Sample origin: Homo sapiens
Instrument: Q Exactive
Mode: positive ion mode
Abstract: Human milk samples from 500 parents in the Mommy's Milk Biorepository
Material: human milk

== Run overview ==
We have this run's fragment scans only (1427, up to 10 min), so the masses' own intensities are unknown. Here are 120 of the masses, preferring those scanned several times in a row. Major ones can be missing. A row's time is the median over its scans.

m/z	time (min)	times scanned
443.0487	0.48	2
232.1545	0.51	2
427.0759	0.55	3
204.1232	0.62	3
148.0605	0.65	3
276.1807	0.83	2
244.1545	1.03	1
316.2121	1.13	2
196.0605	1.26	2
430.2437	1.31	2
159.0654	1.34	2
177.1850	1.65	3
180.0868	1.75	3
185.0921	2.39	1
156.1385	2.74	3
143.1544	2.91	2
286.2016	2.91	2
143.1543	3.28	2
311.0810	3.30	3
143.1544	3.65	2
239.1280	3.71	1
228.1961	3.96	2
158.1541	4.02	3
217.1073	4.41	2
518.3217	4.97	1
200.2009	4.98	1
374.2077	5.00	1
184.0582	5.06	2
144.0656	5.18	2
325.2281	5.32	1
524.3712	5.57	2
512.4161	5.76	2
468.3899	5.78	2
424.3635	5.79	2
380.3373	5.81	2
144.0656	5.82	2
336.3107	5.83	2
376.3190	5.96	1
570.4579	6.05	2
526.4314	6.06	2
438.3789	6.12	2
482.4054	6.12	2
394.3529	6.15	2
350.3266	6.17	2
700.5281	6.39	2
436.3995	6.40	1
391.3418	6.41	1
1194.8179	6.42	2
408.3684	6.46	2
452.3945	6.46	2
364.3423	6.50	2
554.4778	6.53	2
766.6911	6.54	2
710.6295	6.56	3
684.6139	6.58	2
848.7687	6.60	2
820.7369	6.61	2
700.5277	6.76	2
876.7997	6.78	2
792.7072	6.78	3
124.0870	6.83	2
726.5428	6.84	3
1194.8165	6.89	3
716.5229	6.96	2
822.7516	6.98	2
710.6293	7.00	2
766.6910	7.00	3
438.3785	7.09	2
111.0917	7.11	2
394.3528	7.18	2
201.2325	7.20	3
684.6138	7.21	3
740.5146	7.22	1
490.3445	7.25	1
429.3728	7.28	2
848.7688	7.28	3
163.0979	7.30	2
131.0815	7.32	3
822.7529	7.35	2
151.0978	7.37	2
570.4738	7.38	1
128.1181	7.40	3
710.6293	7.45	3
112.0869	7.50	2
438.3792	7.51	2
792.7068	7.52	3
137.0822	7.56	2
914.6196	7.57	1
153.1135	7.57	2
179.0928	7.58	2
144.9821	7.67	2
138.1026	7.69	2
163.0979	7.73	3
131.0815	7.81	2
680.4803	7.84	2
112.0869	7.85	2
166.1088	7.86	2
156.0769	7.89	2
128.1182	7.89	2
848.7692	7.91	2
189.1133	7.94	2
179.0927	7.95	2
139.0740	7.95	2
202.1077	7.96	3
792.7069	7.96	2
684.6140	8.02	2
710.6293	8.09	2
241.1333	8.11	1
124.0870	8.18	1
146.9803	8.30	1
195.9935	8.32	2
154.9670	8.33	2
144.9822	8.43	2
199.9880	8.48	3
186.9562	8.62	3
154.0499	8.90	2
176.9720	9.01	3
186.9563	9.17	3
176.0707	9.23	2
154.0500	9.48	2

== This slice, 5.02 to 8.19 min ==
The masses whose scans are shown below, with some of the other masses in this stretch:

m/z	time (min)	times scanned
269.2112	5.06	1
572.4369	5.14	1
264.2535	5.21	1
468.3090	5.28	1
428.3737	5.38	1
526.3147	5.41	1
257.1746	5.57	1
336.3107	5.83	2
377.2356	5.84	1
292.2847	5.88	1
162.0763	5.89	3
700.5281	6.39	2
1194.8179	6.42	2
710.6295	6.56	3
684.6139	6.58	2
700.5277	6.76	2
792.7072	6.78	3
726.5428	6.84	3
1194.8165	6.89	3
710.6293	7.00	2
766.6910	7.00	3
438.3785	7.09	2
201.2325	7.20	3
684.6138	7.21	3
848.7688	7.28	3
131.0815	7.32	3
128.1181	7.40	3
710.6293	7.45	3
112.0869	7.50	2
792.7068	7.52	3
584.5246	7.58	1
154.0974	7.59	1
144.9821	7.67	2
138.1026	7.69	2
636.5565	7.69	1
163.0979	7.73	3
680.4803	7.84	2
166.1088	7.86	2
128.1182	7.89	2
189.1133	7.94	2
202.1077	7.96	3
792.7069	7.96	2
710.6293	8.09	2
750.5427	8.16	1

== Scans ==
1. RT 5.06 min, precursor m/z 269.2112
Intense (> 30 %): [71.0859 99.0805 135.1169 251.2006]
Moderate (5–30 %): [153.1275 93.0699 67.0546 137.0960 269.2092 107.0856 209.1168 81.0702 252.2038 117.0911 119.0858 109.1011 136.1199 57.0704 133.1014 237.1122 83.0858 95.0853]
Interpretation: The ion is C16H29O3+.
Annotated peaks:
- m/z 269.2092 C16H29O3+ (precursor)
- m/z 251.2006 C16H27O2+
- m/z 153.1275 C10H17O+
- m/z 137.0960 C9H13O+
- m/z 135.1169 C10H15+
- m/z 133.1014 C10H13+
- m/z 119.0858 C9H11+
- m/z 117.0911 C6H13O2+
- m/z 109.1011 C8H13+
- m/z 107.0856 C8H11+
- m/z 99.0805 C6H11O+
- m/z 95.0853 C7H11+
- m/z 93.0699 C7H9+
- m/z 83.0858 C6H11+
- m/z 81.0702 C6H9+
- m/z 71.0859 C5H11+
- m/z 67.0546 C5H7+
- m/z 57.0704 C4H9+

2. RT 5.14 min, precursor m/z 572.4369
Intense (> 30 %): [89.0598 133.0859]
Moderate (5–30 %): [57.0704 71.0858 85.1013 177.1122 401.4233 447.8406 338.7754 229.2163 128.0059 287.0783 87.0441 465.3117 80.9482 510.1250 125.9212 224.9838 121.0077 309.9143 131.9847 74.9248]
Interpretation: Likely formula C28H58O10 ([M+NH4]+, ion C28H62NO10+). Likely class: Organooxygen compounds.
Annotated peaks:
- m/z 229.2163 C14H29O2+
- m/z 177.1122 C8H17O4+
- m/z 133.0859 C6H13O3+
- m/z 89.0598 C4H9O2+
- m/z 87.0441 C4H7O2+
- m/z 85.1013 C6H13+
- m/z 71.0858 C5H11+
- m/z 57.0704 C4H9+
Chance of each structure for C28H58O10 [M+NH4]+:
- 53% CCCCCCCCCCOCCOCCOCCOCCOCCOCCOCCOCCOCCO
- 4% CC(C)CCCCCCCOCCOCCOCCOCCOCCOCCOCCOCCOCCO
- 43% other

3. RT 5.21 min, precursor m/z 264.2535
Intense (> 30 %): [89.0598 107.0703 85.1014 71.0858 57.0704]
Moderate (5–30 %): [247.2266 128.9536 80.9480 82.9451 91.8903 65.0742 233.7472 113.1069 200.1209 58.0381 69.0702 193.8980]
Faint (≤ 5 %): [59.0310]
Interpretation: Likely formula C14H30O3 ([M+NH4]+, ion C14H34NO3+). Likely class: Organooxygen compounds.
Annotated peaks:
- m/z 247.2266 C14H31O3+
- m/z 107.0703 C4H11O3+
- m/z 85.1014 C6H13+
- m/z 71.0858 C5H11+
- m/z 69.0702 C5H9+
- m/z 57.0704 C4H9+
Chance of each structure for C14H30O3 [M+NH4]+:
- 40% 2-(2-decoxyethoxy)ethanol, CCCCCCCCCCOCCOCCO
- 9% 2-[2-(8-methylnonoxy)ethoxy]ethanol, CC(C)CCCCCCCOCCOCCO
- 4% 2-[2-(7-methylnonoxy)ethoxy]ethanol, CCC(C)CCCCCCOCCOCCO
- 3% 2-[2-(3-methylnonoxy)ethoxy]ethanol, CCCCCCC(C)CCOCCOCCO
- 44% other

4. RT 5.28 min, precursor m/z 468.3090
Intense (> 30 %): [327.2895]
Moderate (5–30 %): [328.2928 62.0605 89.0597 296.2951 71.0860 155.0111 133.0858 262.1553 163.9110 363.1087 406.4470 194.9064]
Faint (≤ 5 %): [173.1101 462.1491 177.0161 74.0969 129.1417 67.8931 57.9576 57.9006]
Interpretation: Fragments are those of a lysophosphatidylethanolamine. Mass fits LPE 17:0, C22H46NO7P, as [M+H]+.
Annotated peaks:
- m/z 327.2895 C20H39O3+
- m/z 296.2951 C19H38NO+
- m/z 177.0161 C2H10O7P+
- m/z 155.0111 C3H8O5P+
- m/z 133.0858 C6H13O3+
- m/z 89.0597 C4H9O2+
- m/z 74.0969 C4H12N+
- m/z 71.0860 C5H11+
- m/z 62.0605 C2H8NO+

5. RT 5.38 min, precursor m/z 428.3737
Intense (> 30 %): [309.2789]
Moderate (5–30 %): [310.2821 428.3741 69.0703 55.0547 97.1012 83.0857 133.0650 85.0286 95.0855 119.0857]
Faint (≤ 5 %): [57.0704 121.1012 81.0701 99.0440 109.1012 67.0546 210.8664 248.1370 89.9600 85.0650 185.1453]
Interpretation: The ion is C25H50NO4+.
Annotated peaks:
- m/z 428.3741 C25H50NO4+ (precursor)
- m/z 309.2789 C20H37O2+
- m/z 133.0650 C9H9O+
- m/z 119.0857 C9H11+
- m/z 97.1012 C7H13+
- m/z 95.0855 C7H11+
- m/z 85.0286 C4H5O2+
- m/z 83.0857 C6H11+
- m/z 69.0703 C5H9+
- m/z 57.0704 C4H9+
- m/z 55.0547 C4H7+
Chance of each structure for C25H50NO4 [M]+:
- 21% CCCCCCCCC=CCCCCCCCC(=O)OCC[N+](C)(CCO)CCO
- 4% CCCCCCCCC=CCCCCCCCC(=O)OCC[N+](C)(C)CC(O)CO
- 75% other

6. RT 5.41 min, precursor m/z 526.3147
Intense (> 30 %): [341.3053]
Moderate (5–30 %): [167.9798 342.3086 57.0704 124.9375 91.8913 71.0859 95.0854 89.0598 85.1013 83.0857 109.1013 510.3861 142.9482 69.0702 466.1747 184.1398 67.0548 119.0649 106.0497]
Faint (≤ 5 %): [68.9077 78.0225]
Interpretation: The ion is C24H49NO9P+.
Annotated peaks:
- m/z 341.3053 C21H41O3+
- m/z 109.1013 C8H13+
- m/z 106.0497 C3H8NO3+
- m/z 95.0854 C7H11+
- m/z 89.0598 C4H9O2+
- m/z 85.1013 C6H13+
- m/z 83.0857 C6H11+
- m/z 71.0859 C5H11+
- m/z 69.0702 C5H9+
- m/z 67.0548 C5H7+
- m/z 57.0704 C4H9+

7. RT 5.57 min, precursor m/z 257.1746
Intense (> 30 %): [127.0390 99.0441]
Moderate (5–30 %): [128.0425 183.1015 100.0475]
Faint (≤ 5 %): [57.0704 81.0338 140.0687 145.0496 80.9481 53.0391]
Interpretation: Likely formula C14H24O4 ([M+H]+, ion C14H25O4+).
Annotated peaks:
- m/z 183.1015 C10H15O3+
- m/z 127.0390 C6H7O3+
- m/z 99.0441 C5H7O2+
- m/z 57.0704 C4H9+

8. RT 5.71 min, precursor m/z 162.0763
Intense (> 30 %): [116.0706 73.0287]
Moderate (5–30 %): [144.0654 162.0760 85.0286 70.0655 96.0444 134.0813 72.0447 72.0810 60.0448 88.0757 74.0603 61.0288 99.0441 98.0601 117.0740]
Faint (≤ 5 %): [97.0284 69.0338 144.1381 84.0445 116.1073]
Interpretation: Level 3: related to the [M+H]+ ion of 5-aminolevulinic acid, NCC(=O)CCC(=O)O, with +CH2O (+30.0106 Da). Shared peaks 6, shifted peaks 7. Likely C6H11NO4, observed as [M+H]+. The link is tentative.
Annotated peaks:
- m/z 162.0760 C6H12NO4+ (precursor)
- m/z 144.0654 C6H10NO3+
- m/z 116.0706 C5H10NO2+
- m/z 99.0441 C5H7O2+
- m/z 98.0601 C5H8NO+
- m/z 97.0284 C5H5O2+
- m/z 96.0444 C5H6NO+
- m/z 88.0757 C4H10NO+
- m/z 85.0286 C4H5O2+
- m/z 84.0445 C4H6NO+
- m/z 73.0287 C3H5O2+
- m/z 72.0447 C3H6NO+
- m/z 70.0655 C4H8N+
- m/z 69.0338 C4H5O+
- m/z 60.0448 C2H6NO+

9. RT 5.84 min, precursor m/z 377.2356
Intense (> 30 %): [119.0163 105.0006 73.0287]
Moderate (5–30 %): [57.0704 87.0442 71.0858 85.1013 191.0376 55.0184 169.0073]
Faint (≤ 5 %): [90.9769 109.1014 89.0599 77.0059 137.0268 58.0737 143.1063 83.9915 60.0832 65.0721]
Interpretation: Likely formula C19H36O5S ([M+H]+, ion C19H37O5S+). Likely class: Carboxylic acids and derivatives.
Annotated peaks:
- m/z 191.0376 C7H11O4S+
- m/z 143.1063 C8H15O2+
- m/z 137.0268 C4H9O3S+
- m/z 119.0163 C4H7O2S+
- m/z 109.1014 C8H13+
- m/z 105.0006 C3H5O2S+
- m/z 87.0442 C4H7O2+
- m/z 85.1013 C6H13+
- m/z 77.0059 C2H5OS+
- m/z 73.0287 C3H5O2+
- m/z 71.0858 C5H11+
- m/z 57.0704 C4H9+
- m/z 55.0184 C3H3O+

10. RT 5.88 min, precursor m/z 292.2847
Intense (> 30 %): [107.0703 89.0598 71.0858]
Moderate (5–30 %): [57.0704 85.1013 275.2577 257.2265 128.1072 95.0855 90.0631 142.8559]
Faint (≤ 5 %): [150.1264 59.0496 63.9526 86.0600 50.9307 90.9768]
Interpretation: The ion is C16H38NO3+.
Annotated peaks:
- m/z 275.2577 C16H35O3+
- m/z 107.0703 C4H11O3+
- m/z 95.0855 C7H11+
- m/z 85.1013 C6H13+
- m/z 71.0858 C5H11+
- m/z 59.0496 C3H7O+
- m/z 57.0704 C4H9+

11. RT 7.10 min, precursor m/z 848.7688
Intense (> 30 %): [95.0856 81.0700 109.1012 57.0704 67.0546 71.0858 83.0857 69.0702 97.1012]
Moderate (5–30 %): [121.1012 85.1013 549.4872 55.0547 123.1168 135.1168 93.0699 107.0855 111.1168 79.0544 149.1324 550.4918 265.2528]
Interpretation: The ion is C53H102NO6+.
Annotated peaks:
- m/z 549.4872 C35H65O4+
- m/z 265.2528 C18H33O+
- m/z 149.1324 C11H17+
- m/z 135.1168 C10H15+
- m/z 123.1168 C9H15+
- m/z 121.1012 C9H13+
- m/z 111.1168 C8H15+
- m/z 109.1012 C8H13+
- m/z 107.0855 C8H11+
- m/z 97.1012 C7H13+
- m/z 95.0856 C7H11+
- m/z 93.0699 C7H9+
- m/z 85.1013 C6H13+
- m/z 83.0857 C6H11+
- m/z 81.0700 C6H9+
- m/z 79.0544 C6H7+
- m/z 71.0858 C5H11+
- m/z 69.0702 C5H9+
- m/z 67.0546 C5H7+
- m/z 57.0704 C4H9+
- m/z 55.0547 C4H7+

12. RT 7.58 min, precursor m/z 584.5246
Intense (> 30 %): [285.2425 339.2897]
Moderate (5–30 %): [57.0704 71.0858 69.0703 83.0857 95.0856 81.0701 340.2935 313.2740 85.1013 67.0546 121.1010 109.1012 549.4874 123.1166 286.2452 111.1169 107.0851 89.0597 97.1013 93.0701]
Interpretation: The fragments point to diacylglycerol: DG 14:0_18:1, C35H66O5, [M+NH4]+.
Annotated peaks:
- m/z 549.4874 C35H65O4+
- m/z 339.2897 C21H39O3+
- m/z 313.2740 C19H37O3+
- m/z 285.2425 C17H33O3+
- m/z 123.1166 C9H15+
- m/z 121.1010 C9H13+
- m/z 111.1169 C8H15+
- m/z 109.1012 C8H13+
- m/z 107.0851 C8H11+
- m/z 97.1013 C7H13+
- m/z 95.0856 C7H11+
- m/z 93.0701 C7H9+
- m/z 85.1013 C6H13+
- m/z 83.0857 C6H11+
- m/z 81.0701 C6H9+
- m/z 71.0858 C5H11+
- m/z 69.0703 C5H9+
- m/z 67.0546 C5H7+
- m/z 57.0704 C4H9+

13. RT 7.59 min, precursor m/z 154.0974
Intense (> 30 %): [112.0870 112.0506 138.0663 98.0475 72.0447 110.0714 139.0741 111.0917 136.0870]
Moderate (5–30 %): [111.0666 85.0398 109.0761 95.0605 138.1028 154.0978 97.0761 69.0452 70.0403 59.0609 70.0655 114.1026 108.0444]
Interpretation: The ion is C7H12N3O+.
Annotated peaks:
- m/z 154.0978 C7H12N3O+ (precursor)
- m/z 139.0741 C6H9N3O+•
- m/z 138.0663 C6H8N3O+
- m/z 136.0870 C7H10N3+
- m/z 112.0870 C5H10N3+
- m/z 112.0506 C4H6N3O+
- m/z 111.0917 C6H11N2+
- m/z 110.0714 C5H8N3+
- m/z 109.0761 C6H9N2+
- m/z 108.0444 C6H6NO+
- m/z 97.0761 C5H9N2+
- m/z 95.0605 C5H7N2+
- m/z 85.0398 C3H5N2O+
- m/z 72.0447 C3H6NO+
- m/z 70.0655 C4H8N+
- m/z 69.0452 C3H5N2+
- m/z 59.0609 C2H7N2+

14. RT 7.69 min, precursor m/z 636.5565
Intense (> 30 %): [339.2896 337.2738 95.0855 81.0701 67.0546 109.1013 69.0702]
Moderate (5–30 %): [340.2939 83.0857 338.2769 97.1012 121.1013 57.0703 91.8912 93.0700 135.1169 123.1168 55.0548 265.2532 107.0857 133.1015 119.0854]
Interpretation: Likely formula C39H70O5 ([M+NH4]+, ion C39H74NO5+).
Annotated peaks:
- m/z 339.2896 C21H39O3+
- m/z 337.2738 C21H37O3+
- m/z 265.2532 C18H33O+
- m/z 135.1169 C10H15+
- m/z 133.1015 C10H13+
- m/z 123.1168 C9H15+
- m/z 121.1013 C9H13+
- m/z 119.0854 C9H11+
- m/z 109.1013 C8H13+
- m/z 107.0857 C8H11+
- m/z 97.1012 C7H13+
- m/z 95.0855 C7H11+
- m/z 93.0700 C7H9+
- m/z 83.0857 C6H11+
- m/z 81.0701 C6H9+
- m/z 69.0702 C5H9+
- m/z 67.0546 C5H7+
- m/z 57.0703 C4H9+
- m/z 55.0548 C4H7+

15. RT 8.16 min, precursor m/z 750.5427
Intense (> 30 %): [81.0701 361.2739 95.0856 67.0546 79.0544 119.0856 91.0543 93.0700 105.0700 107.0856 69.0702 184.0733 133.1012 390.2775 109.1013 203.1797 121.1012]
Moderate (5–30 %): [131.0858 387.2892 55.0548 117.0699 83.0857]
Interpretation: The ion is C43H77NO7P+.
Annotated peaks:
- m/z 390.2775 C20H41NO4P+
- m/z 387.2892 C25H39O3+
- m/z 361.2739 C23H37O3+
- m/z 203.1797 C15H23+
- m/z 184.0733 C5H15NO4P+
- m/z 133.1012 C10H13+
- m/z 131.0858 C10H11+
- m/z 121.1012 C9H13+
- m/z 119.0856 C9H11+
- m/z 117.0699 C9H9+
- m/z 109.1013 C8H13+
- m/z 107.0856 C8H11+
- m/z 105.0700 C8H9+
- m/z 95.0856 C7H11+
- m/z 93.0700 C7H9+
- m/z 91.0543 C7H7+
- m/z 83.0857 C6H11+
- m/z 81.0701 C6H9+
- m/z 79.0544 C6H7+
- m/z 69.0702 C5H9+
- m/z 67.0546 C5H7+
- m/z 55.0548 C4H7+

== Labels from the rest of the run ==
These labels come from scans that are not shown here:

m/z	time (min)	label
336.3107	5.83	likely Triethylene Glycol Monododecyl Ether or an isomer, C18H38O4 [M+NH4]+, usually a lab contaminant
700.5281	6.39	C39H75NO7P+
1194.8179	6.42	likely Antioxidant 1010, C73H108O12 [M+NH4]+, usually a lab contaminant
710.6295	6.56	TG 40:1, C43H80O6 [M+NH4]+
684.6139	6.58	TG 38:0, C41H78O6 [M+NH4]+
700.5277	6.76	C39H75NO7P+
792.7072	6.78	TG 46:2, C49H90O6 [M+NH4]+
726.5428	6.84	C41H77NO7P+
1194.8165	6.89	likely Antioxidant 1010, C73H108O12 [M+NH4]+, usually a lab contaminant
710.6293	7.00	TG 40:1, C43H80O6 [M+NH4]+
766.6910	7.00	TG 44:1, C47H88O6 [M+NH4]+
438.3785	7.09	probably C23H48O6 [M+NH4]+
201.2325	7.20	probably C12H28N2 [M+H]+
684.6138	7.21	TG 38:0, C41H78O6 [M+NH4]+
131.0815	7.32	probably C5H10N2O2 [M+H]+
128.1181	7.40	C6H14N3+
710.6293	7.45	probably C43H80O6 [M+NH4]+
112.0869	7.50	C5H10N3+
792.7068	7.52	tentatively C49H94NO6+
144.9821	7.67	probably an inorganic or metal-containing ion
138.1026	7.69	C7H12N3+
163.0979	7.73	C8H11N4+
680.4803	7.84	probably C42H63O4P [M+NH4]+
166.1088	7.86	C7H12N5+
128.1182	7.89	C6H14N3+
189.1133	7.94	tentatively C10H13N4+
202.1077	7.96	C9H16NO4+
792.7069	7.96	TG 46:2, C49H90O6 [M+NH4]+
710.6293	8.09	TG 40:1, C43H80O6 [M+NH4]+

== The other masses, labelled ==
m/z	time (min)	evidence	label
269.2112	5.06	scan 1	C16H29O3+
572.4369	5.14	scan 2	probably C28H58O10 [M+NH4]+
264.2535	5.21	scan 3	probably C14H30O3 [M+NH4]+
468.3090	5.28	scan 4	LPE 17:0, C22H46NO7P [M+H]+
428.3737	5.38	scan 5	C25H50NO4+
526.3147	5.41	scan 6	C24H49NO9P+
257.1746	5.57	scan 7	probably C14H24O4 [M+H]+
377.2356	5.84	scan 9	probably C19H36O5S [M+H]+
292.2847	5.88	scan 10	C16H38NO3+, in a PEG-type series, so probably a contaminant
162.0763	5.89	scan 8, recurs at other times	probably C6H11NO4 [M+H]+ (perhaps background, or a peak's tail)
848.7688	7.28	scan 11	C53H102NO6+
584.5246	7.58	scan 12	DG 14:0_18:1, C35H66O5 [M+NH4]+
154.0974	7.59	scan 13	C7H12N3O+
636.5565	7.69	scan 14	probably C39H70O5 [M+NH4]+
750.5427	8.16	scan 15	C43H77NO7P+